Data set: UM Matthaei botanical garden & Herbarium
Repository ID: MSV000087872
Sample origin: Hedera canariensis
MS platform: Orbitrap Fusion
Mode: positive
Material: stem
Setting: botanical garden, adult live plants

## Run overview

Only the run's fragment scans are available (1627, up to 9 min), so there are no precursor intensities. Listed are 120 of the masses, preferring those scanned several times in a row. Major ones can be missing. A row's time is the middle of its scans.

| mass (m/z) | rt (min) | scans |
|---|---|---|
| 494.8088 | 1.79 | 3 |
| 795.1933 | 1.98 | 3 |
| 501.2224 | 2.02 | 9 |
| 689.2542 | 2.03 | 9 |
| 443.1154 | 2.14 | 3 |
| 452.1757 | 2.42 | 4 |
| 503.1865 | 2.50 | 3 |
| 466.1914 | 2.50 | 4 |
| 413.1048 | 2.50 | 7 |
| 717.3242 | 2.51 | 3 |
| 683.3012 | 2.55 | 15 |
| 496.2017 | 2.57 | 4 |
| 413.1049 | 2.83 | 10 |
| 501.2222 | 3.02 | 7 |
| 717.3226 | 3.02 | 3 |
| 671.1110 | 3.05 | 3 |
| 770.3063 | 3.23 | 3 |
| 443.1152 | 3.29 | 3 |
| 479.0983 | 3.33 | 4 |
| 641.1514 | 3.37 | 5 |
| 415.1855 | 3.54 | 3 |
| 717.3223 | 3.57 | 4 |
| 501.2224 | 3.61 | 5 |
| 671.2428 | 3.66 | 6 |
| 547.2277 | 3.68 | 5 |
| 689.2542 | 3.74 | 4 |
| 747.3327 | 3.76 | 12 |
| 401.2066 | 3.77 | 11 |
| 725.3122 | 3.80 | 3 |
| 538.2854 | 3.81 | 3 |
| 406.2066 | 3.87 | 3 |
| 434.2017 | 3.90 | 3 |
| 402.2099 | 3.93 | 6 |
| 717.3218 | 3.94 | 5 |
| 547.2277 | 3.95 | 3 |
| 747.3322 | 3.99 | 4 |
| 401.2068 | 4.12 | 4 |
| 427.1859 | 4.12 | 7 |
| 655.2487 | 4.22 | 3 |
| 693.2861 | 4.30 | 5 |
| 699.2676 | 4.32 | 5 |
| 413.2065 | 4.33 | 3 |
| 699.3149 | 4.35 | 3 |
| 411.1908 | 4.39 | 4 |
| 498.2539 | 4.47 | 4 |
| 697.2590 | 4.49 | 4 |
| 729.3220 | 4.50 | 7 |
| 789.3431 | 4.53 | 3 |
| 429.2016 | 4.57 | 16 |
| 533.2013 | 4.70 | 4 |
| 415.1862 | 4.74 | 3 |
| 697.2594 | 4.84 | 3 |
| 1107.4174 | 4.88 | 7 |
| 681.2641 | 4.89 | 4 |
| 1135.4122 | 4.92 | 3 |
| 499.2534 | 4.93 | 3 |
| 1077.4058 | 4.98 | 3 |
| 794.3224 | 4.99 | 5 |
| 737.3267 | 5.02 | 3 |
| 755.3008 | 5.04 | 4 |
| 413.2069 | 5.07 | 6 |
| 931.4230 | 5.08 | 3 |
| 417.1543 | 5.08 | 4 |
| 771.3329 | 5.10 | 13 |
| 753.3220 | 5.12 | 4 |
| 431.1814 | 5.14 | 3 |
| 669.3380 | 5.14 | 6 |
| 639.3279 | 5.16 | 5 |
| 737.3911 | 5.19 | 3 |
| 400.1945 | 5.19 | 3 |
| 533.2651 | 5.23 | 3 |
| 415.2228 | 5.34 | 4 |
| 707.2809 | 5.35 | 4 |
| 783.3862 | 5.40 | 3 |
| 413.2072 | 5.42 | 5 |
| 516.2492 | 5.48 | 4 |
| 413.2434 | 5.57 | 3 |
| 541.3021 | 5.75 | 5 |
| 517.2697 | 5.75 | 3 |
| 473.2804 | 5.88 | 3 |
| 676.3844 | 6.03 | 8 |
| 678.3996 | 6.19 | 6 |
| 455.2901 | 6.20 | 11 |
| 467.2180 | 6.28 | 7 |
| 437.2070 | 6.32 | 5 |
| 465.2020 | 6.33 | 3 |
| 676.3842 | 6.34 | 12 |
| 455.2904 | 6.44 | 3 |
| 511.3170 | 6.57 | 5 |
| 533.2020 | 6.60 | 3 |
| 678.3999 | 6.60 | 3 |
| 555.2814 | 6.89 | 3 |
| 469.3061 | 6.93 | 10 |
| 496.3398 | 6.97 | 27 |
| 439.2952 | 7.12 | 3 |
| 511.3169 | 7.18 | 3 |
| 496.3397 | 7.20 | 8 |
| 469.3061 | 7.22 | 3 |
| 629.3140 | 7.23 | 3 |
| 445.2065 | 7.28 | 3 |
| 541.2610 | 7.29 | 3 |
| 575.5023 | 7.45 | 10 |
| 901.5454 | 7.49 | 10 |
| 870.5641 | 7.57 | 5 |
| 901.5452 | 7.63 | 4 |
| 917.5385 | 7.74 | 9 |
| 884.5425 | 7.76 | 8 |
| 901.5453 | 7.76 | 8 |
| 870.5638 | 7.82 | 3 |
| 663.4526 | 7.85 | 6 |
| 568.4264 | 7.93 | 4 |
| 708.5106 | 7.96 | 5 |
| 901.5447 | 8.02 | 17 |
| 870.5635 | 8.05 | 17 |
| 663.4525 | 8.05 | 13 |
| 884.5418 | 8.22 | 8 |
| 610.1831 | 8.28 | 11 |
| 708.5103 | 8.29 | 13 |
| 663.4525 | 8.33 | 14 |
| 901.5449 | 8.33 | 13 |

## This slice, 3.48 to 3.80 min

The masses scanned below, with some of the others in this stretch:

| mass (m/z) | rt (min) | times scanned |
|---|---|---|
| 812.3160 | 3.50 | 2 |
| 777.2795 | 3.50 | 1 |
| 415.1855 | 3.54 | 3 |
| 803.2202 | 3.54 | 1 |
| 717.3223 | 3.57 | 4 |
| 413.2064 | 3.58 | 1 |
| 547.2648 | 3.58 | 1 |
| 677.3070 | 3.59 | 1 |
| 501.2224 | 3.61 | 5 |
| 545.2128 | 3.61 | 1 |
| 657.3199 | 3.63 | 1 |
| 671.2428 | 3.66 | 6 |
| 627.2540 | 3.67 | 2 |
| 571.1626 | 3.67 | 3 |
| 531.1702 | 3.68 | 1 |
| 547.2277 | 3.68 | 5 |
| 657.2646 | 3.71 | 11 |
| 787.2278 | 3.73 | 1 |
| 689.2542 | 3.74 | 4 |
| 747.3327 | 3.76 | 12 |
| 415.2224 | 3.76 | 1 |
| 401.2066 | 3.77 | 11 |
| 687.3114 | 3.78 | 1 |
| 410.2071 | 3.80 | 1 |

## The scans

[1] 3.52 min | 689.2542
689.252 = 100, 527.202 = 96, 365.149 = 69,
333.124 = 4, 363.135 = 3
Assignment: Neutral losses: C6H10O5 to 527.202, C12H20O10 to 365.149. Tentative formulas, best first: C33H41N2O14+, score 0.12. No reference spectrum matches.

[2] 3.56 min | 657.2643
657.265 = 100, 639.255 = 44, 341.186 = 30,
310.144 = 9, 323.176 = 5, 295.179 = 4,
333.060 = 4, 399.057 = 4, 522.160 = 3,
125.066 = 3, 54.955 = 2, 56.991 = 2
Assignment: Neutral losses: H2O to 639.255. Tentative formulas, best first: C33H41N2O12+, score 0.76. If right, neutral C33H40N2O12, [M+H]+. Assuming C33H41N2O12+: fragment formulas: 639.255 C33H39N2O11+, 522.160 C24H28NO12+, 341.186 C20H25N2O3+, 333.060 C16H13O8+, 323.176 C20H23N2O2+, 310.144 C19H20NO3+, 295.179 C19H23N2O+. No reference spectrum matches.

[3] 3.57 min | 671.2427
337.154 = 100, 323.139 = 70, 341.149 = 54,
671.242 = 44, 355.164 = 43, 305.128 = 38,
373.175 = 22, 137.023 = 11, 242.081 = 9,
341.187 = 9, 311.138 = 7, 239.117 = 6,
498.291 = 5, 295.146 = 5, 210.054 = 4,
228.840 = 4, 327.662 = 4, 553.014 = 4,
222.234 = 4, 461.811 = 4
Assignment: Best ion formula, uncertain: C33H39N2O13+. Confidence 0.64.
Peaks: 671.242 = C33H39N2O13+ precursor; 373.175 = C20H25N2O5+; 341.149 = C19H21N2O4+; 337.154 = C20H21N2O3+; 323.139 = C19H19N2O3+; 311.138 = C18H19N2O3+; 305.128 = C19H17N2O2+; 242.081 = C14H12NO3+; 239.117 = C15H15N2O+; 137.023 = C7H5O3+

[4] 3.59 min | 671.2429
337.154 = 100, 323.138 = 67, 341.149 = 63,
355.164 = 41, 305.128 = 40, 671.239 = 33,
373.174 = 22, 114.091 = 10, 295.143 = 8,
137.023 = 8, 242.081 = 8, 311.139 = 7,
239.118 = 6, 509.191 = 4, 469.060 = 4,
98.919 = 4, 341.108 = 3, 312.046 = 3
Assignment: Best ion formula, uncertain: C33H39N2O13+. Confidence 0.64.
Peaks: 671.239 = C33H39N2O13+ precursor; 509.191 = C27H29N2O8+ loss of C6H10O5; 373.174 = C20H25N2O5+; 355.164 = C20H23N2O4+; 341.149 = C19H21N2O4+; 337.154 = C20H21N2O3+; 323.138 = C19H19N2O3+; 311.139 = C18H19N2O3+; 305.128 = C19H17N2O2+; 295.143 = C18H19N2O2+; 242.081 = C14H12NO3+; 239.118 = C15H15N2O+; 137.023 = C7H5O3+; 114.091 = C6H12NO+

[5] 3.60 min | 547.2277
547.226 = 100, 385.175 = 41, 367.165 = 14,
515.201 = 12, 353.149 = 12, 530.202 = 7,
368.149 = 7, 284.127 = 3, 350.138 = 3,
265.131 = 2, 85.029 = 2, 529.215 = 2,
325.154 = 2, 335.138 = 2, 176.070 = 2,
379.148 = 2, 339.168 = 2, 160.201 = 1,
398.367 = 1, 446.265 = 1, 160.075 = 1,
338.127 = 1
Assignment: C27H35N2O10+; most likely C27H34N2O10 as [M+H]+. No structure assigned. Confidence 0.94.
Ranked candidates for C27H34N2O10 [M+H]+: C=CC1C(OC2OC(CO)C(O)C(O)C2O)OC=C(C(=O)OC)C1CC1NCCc2c1[nH]c1ccc(O)cc21 23%; other 77%
Peaks: 547.226 = C27H35N2O10+ precursor; 530.202 = C27H32NO10+ loss of NH3; 515.201 = C26H31N2O9+ loss of CH4O; 385.175 = C21H25N2O5+ loss of C6H10O5; 368.149 = C21H22NO5+ loss of C6H13NO5; 367.165 = C21H23N2O4+ loss of C6H12O6; 353.149 = C20H21N2O4+ loss of C7H14O6; 350.138 = C21H20NO4+ loss of C6H15NO6; 335.138 = C20H19N2O3+; 325.154 = C19H21N2O3+; 284.127 = C17H18NO3+; 176.070 = C10H10NO2+; 85.029 = C4H5O2+

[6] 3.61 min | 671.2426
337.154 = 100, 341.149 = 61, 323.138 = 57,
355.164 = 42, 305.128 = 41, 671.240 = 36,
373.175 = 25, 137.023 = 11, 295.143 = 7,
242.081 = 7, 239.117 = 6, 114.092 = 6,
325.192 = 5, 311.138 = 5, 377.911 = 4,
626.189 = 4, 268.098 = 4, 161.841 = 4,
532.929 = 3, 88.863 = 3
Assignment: Best ion formula, uncertain: C33H39N2O13+. Confidence 0.64.
Peaks: 671.240 = C33H39N2O13+ precursor; 373.175 = C20H25N2O5+; 355.164 = C20H23N2O4+; 341.149 = C19H21N2O4+; 337.154 = C20H21N2O3+; 323.138 = C19H19N2O3+; 311.138 = C18H19N2O3+; 305.128 = C19H17N2O2+; 295.143 = C18H19N2O2+; 242.081 = C14H12NO3+; 239.117 = C15H15N2O+; 137.023 = C7H5O3+; 114.092 = C6H12NO+

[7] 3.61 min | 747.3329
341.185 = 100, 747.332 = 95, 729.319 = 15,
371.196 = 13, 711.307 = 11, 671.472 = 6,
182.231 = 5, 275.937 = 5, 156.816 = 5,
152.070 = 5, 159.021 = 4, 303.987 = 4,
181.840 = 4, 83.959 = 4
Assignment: Tentative formulas, best first: C41H49ClFN4O6+, score 0.55. If right, neutral C41H48ClFN4O6, [M+H]+. Assuming C41H49ClFN4O6+: assigned product ions: 729.319 C41H47ClFN4O5+, 341.185 C20H25N2O3+, 152.070 C8H10NO2+. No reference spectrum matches.

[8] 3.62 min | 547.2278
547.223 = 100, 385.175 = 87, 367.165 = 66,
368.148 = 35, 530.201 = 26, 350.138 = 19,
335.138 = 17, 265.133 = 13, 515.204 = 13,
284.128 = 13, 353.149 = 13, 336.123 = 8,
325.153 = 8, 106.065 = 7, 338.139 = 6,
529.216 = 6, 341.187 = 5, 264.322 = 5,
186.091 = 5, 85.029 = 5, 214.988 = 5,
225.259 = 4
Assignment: Neutral losses: NH3 to 530.201, C6H10O5 to 385.175, C6H12O6 to 367.165. Fragments with one fitting formula: 106.065 C7H8N+, 85.029 C4H5O2+. No formula scored well. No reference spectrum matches.

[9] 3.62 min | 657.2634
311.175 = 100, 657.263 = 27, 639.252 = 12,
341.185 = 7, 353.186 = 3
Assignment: Best ion formula, uncertain: C33H41N2O12+. Another ion of the same compound would help confirm this. Confidence 0.61.
Peaks: 657.263 = C33H41N2O12+ precursor; 639.252 = C33H39N2O11+ loss of H2O; 341.185 = C20H25N2O3+; 311.175 = C19H23N2O2+

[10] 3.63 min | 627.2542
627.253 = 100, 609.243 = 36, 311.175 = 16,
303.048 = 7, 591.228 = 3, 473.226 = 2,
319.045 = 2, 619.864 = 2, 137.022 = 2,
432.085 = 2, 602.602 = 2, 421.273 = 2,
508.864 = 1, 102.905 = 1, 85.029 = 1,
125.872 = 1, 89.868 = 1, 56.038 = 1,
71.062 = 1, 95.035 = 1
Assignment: C32H38F2N4O5P+ fits the precursor's mass; [M+H]+ of C32H37F2N4O5P. Structure not assigned.
Peaks: 627.253 = C32H38F2N4O5P+ precursor; 609.243 = C32H36F2N4O4P+ loss of H2O

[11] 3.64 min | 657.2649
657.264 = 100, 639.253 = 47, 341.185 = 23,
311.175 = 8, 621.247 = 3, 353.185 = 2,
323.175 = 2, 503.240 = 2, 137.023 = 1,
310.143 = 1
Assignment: Best ion formula, uncertain: C33H41N2O12+. Another ion of the same compound would help confirm this. Confidence 0.67.
Peaks: 657.264 = C33H41N2O12+ precursor; 639.253 = C33H39N2O11+ loss of H2O; 353.185 = C21H25N2O3+; 341.185 = C20H25N2O3+; 323.175 = C20H23N2O2+; 311.175 = C19H23N2O2+

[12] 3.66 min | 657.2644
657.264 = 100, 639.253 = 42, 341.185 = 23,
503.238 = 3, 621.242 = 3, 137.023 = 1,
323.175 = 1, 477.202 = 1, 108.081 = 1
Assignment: Neutral losses: H2O to 639.253. Tentative formulas, best first: C33H41N2O12+, score 0.66. If right, neutral C33H40N2O12, [M+H]+. Assuming C33H41N2O12+: fragments: 639.253 C33H39N2O11+, 621.242 C33H37N2O10+, 503.238 C26H35N2O8+, 341.185 C20H25N2O3+. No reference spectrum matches.

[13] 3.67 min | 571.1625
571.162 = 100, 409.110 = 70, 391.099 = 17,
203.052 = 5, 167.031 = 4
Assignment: C23H32NaO15+; most likely C23H32O15 as [M+Na]+. No structure assigned. Confidence 0.99.
Ranked candidates for C23H32O15 [M+Na]+: Sibiricose A6, COc1cc(C=CC(=O)OC2C(O)C(CO)OC2(CO)OC2OC(CO)C(O)C(O)C2O)cc(OC)c1O 13%; Sibiricose A1, COc1cc(C=CC(=O)OCC2OC(OC3(CO)OC(CO)C(O)C3O)C(O)C(O)C2O)cc(OC)c1O 4%; other 83%
Peaks: 571.162 = C23H32NaO15+ precursor; 409.110 = C17H22NaO10+ loss of C6H10O5; 391.099 = C17H20NaO9+ loss of C6H12O6; 203.052 = C6H12NaO6+; 167.031 = C6H8NaO4+

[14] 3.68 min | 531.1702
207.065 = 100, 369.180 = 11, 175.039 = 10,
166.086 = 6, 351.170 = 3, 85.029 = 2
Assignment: The ion is C23H31O14+. Confidence 1.00. Class: Cinnamic acids and derivatives.
Peaks: 207.065 = C11H11O4+; 175.039 = C10H7O3+

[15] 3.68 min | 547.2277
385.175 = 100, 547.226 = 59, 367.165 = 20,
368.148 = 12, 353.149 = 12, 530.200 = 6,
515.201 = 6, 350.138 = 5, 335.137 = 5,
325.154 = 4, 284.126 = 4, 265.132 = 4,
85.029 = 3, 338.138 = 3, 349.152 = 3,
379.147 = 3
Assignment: C27H35N2O10+; most likely C27H34N2O10 as [M+H]+. No structure assigned. Confidence 0.94.
Ranked candidates for C27H34N2O10 [M+H]+: C=CC1C(OC2OC(CO)C(O)C(O)C2O)OC=C(C(=O)OC)C1CC1NCCc2c1[nH]c1ccc(O)cc21 23%; other 77%
Peaks: 547.226 = C27H35N2O10+ precursor; 515.201 = C26H31N2O9+ loss of CH4O; 385.175 = C21H25N2O5+ loss of C6H10O5; 368.148 = C21H22NO5+ loss of C6H13NO5; 367.165 = C21H23N2O4+ loss of C6H12O6; 353.149 = C20H21N2O4+ loss of C7H14O6; 350.138 = C21H20NO4+ loss of C6H15NO6; 325.154 = C19H21N2O3+

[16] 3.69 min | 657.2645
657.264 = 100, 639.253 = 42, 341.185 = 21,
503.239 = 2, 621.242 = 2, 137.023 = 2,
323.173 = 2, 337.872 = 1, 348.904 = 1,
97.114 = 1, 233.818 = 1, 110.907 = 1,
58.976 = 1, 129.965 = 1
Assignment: Neutral losses: H2O to 639.253. Tentative formulas, best first: C33H41N2O12+, score 0.75. If right, neutral C33H40N2O12, [M+H]+. Assuming C33H41N2O12+: fragment formulas: 639.253 C33H39N2O11+, 503.239 C26H35N2O8+, 341.185 C20H25N2O3+, 137.023 C7H5O3+. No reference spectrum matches.

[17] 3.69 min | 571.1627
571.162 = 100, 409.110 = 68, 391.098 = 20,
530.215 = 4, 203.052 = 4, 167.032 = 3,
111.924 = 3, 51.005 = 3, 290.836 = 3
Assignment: C23H32NaO15+; most likely C23H32O15 as [M+Na]+. No structure assigned. Confidence 0.99.
Ranked candidates for C23H32O15 [M+Na]+: Sibiricose A6, COc1cc(C=CC(=O)OC2C(O)C(CO)OC2(CO)OC2OC(CO)C(O)C(O)C2O)cc(OC)c1O 13%; Sibiricose A1, COc1cc(C=CC(=O)OCC2OC(OC3(CO)OC(CO)C(O)C3O)C(O)C(O)C2O)cc(OC)c1O 4%; other 83%
Peaks: 571.162 = C23H32NaO15+ precursor; 409.110 = C17H22NaO10+ loss of C6H10O5; 203.052 = C6H12NaO6+; 167.032 = C6H8NaO4+

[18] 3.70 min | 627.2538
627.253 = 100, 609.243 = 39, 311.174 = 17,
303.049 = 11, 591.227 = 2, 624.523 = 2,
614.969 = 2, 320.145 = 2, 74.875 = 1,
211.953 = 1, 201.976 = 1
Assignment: Ion C33H40FN2O7S+; neutral C33H39FN2O7S, RDBE 15; structure open.
Peaks: 627.253 = C33H40FN2O7S+ precursor; 609.243 = C33H38FN2O6S+ loss of H2O; 311.174 = C19H23N2O2+; 303.049 = C15H11O7+

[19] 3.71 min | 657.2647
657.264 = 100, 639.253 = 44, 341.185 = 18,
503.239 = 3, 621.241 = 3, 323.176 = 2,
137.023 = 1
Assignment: Neutral losses: H2O to 639.253. Tentative formulas, best first: C33H41N2O12+, score 0.77. If right, neutral C33H40N2O12, [M+H]+. Assuming C33H41N2O12+: peaks explained: 639.253 C33H39N2O11+, 503.239 C26H35N2O8+, 341.185 C20H25N2O3+, 323.176 C20H23N2O2+. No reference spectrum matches.

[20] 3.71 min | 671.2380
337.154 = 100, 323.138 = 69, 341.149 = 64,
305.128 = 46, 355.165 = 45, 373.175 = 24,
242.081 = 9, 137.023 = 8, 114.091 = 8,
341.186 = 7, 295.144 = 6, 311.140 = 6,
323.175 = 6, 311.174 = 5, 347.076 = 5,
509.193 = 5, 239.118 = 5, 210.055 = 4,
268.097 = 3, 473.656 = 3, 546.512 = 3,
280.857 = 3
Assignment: Fragments with one fitting formula: 114.091 C6H12NO+. Tentative formulas, best first: C40H35N2O8+, score 0.14. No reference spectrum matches.

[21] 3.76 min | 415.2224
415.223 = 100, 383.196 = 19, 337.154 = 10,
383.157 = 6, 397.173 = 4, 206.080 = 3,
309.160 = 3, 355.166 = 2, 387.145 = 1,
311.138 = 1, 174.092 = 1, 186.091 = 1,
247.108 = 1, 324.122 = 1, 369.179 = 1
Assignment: C23H31N2O5+; most likely C23H30N2O5 as [M+H]+. No structure assigned. Confidence 0.90.
Peaks: 415.223 = C23H31N2O5+ precursor; 383.196 = C22H27N2O4+ loss of CH4O; 337.154 = C20H21N2O3+; 311.138 = C18H19N2O3+ loss of C5H12O2; 309.160 = C19H21N2O2+ loss of C4H10O3; 206.080 = C11H12NO3+; 186.091 = C12H12NO+; 174.092 = C11H12NO+

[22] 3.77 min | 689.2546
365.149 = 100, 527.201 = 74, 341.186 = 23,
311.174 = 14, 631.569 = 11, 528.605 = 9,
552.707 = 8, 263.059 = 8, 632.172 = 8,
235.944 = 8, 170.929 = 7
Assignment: Neutral losses: C6H10O5 to 527.201, C12H20O10 to 365.149. No formula scored well. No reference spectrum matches.

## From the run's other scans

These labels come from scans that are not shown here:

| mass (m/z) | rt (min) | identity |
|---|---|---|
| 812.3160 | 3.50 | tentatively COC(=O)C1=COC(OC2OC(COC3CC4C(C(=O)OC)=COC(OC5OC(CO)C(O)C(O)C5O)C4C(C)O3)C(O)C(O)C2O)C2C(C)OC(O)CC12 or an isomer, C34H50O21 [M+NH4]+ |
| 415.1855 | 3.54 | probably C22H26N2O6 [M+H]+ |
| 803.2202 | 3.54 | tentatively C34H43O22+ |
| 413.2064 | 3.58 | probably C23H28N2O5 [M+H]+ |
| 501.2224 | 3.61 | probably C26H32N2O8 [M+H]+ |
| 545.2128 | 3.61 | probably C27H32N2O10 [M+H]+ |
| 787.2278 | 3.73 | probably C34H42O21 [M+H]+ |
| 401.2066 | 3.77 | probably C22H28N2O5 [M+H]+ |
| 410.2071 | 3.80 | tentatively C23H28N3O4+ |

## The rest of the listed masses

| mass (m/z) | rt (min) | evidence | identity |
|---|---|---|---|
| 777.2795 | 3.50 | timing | probably [M+H-H2O]+ of the molecule that gives 812.3160 (C34H50O21) |
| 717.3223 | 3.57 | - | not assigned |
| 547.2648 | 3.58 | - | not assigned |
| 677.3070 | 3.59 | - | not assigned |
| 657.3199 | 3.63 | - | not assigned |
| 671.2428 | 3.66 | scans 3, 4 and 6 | tentatively C33H39N2O13+ |
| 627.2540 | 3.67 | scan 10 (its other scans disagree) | probably C32H37F2N4O5P [M+H]+ |
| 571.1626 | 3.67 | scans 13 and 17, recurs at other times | probably C23H32O15 [M+Na]+ (perhaps background, or a peak's tail) |
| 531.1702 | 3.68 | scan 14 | C23H31O14+ |
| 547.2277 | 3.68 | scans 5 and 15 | probably C27H34N2O10 [M+H]+ |
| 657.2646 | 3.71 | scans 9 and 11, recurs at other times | tentatively C33H41N2O12+ (perhaps background, or a peak's tail) |
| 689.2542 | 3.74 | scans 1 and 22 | not assigned |
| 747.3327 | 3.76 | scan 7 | not assigned |
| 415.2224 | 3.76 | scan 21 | probably C23H30N2O5 [M+H]+ |
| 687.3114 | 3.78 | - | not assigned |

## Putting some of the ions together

- At 3.50 min, 2 masses probably come from one molecule, tentatively COC(=O)C1=COC(OC2OC(COC3CC4C(C(=O)OC)=COC(OC5OC(CO)C(O)C(O)C5O)C4C(C)O3)C(O)C(O)C2O)C2C(C)OC(O)CC12 or an isomer (C34H50O21): 812.3160 [M+NH4]+ and 777.2795 [M+H-H2O]+.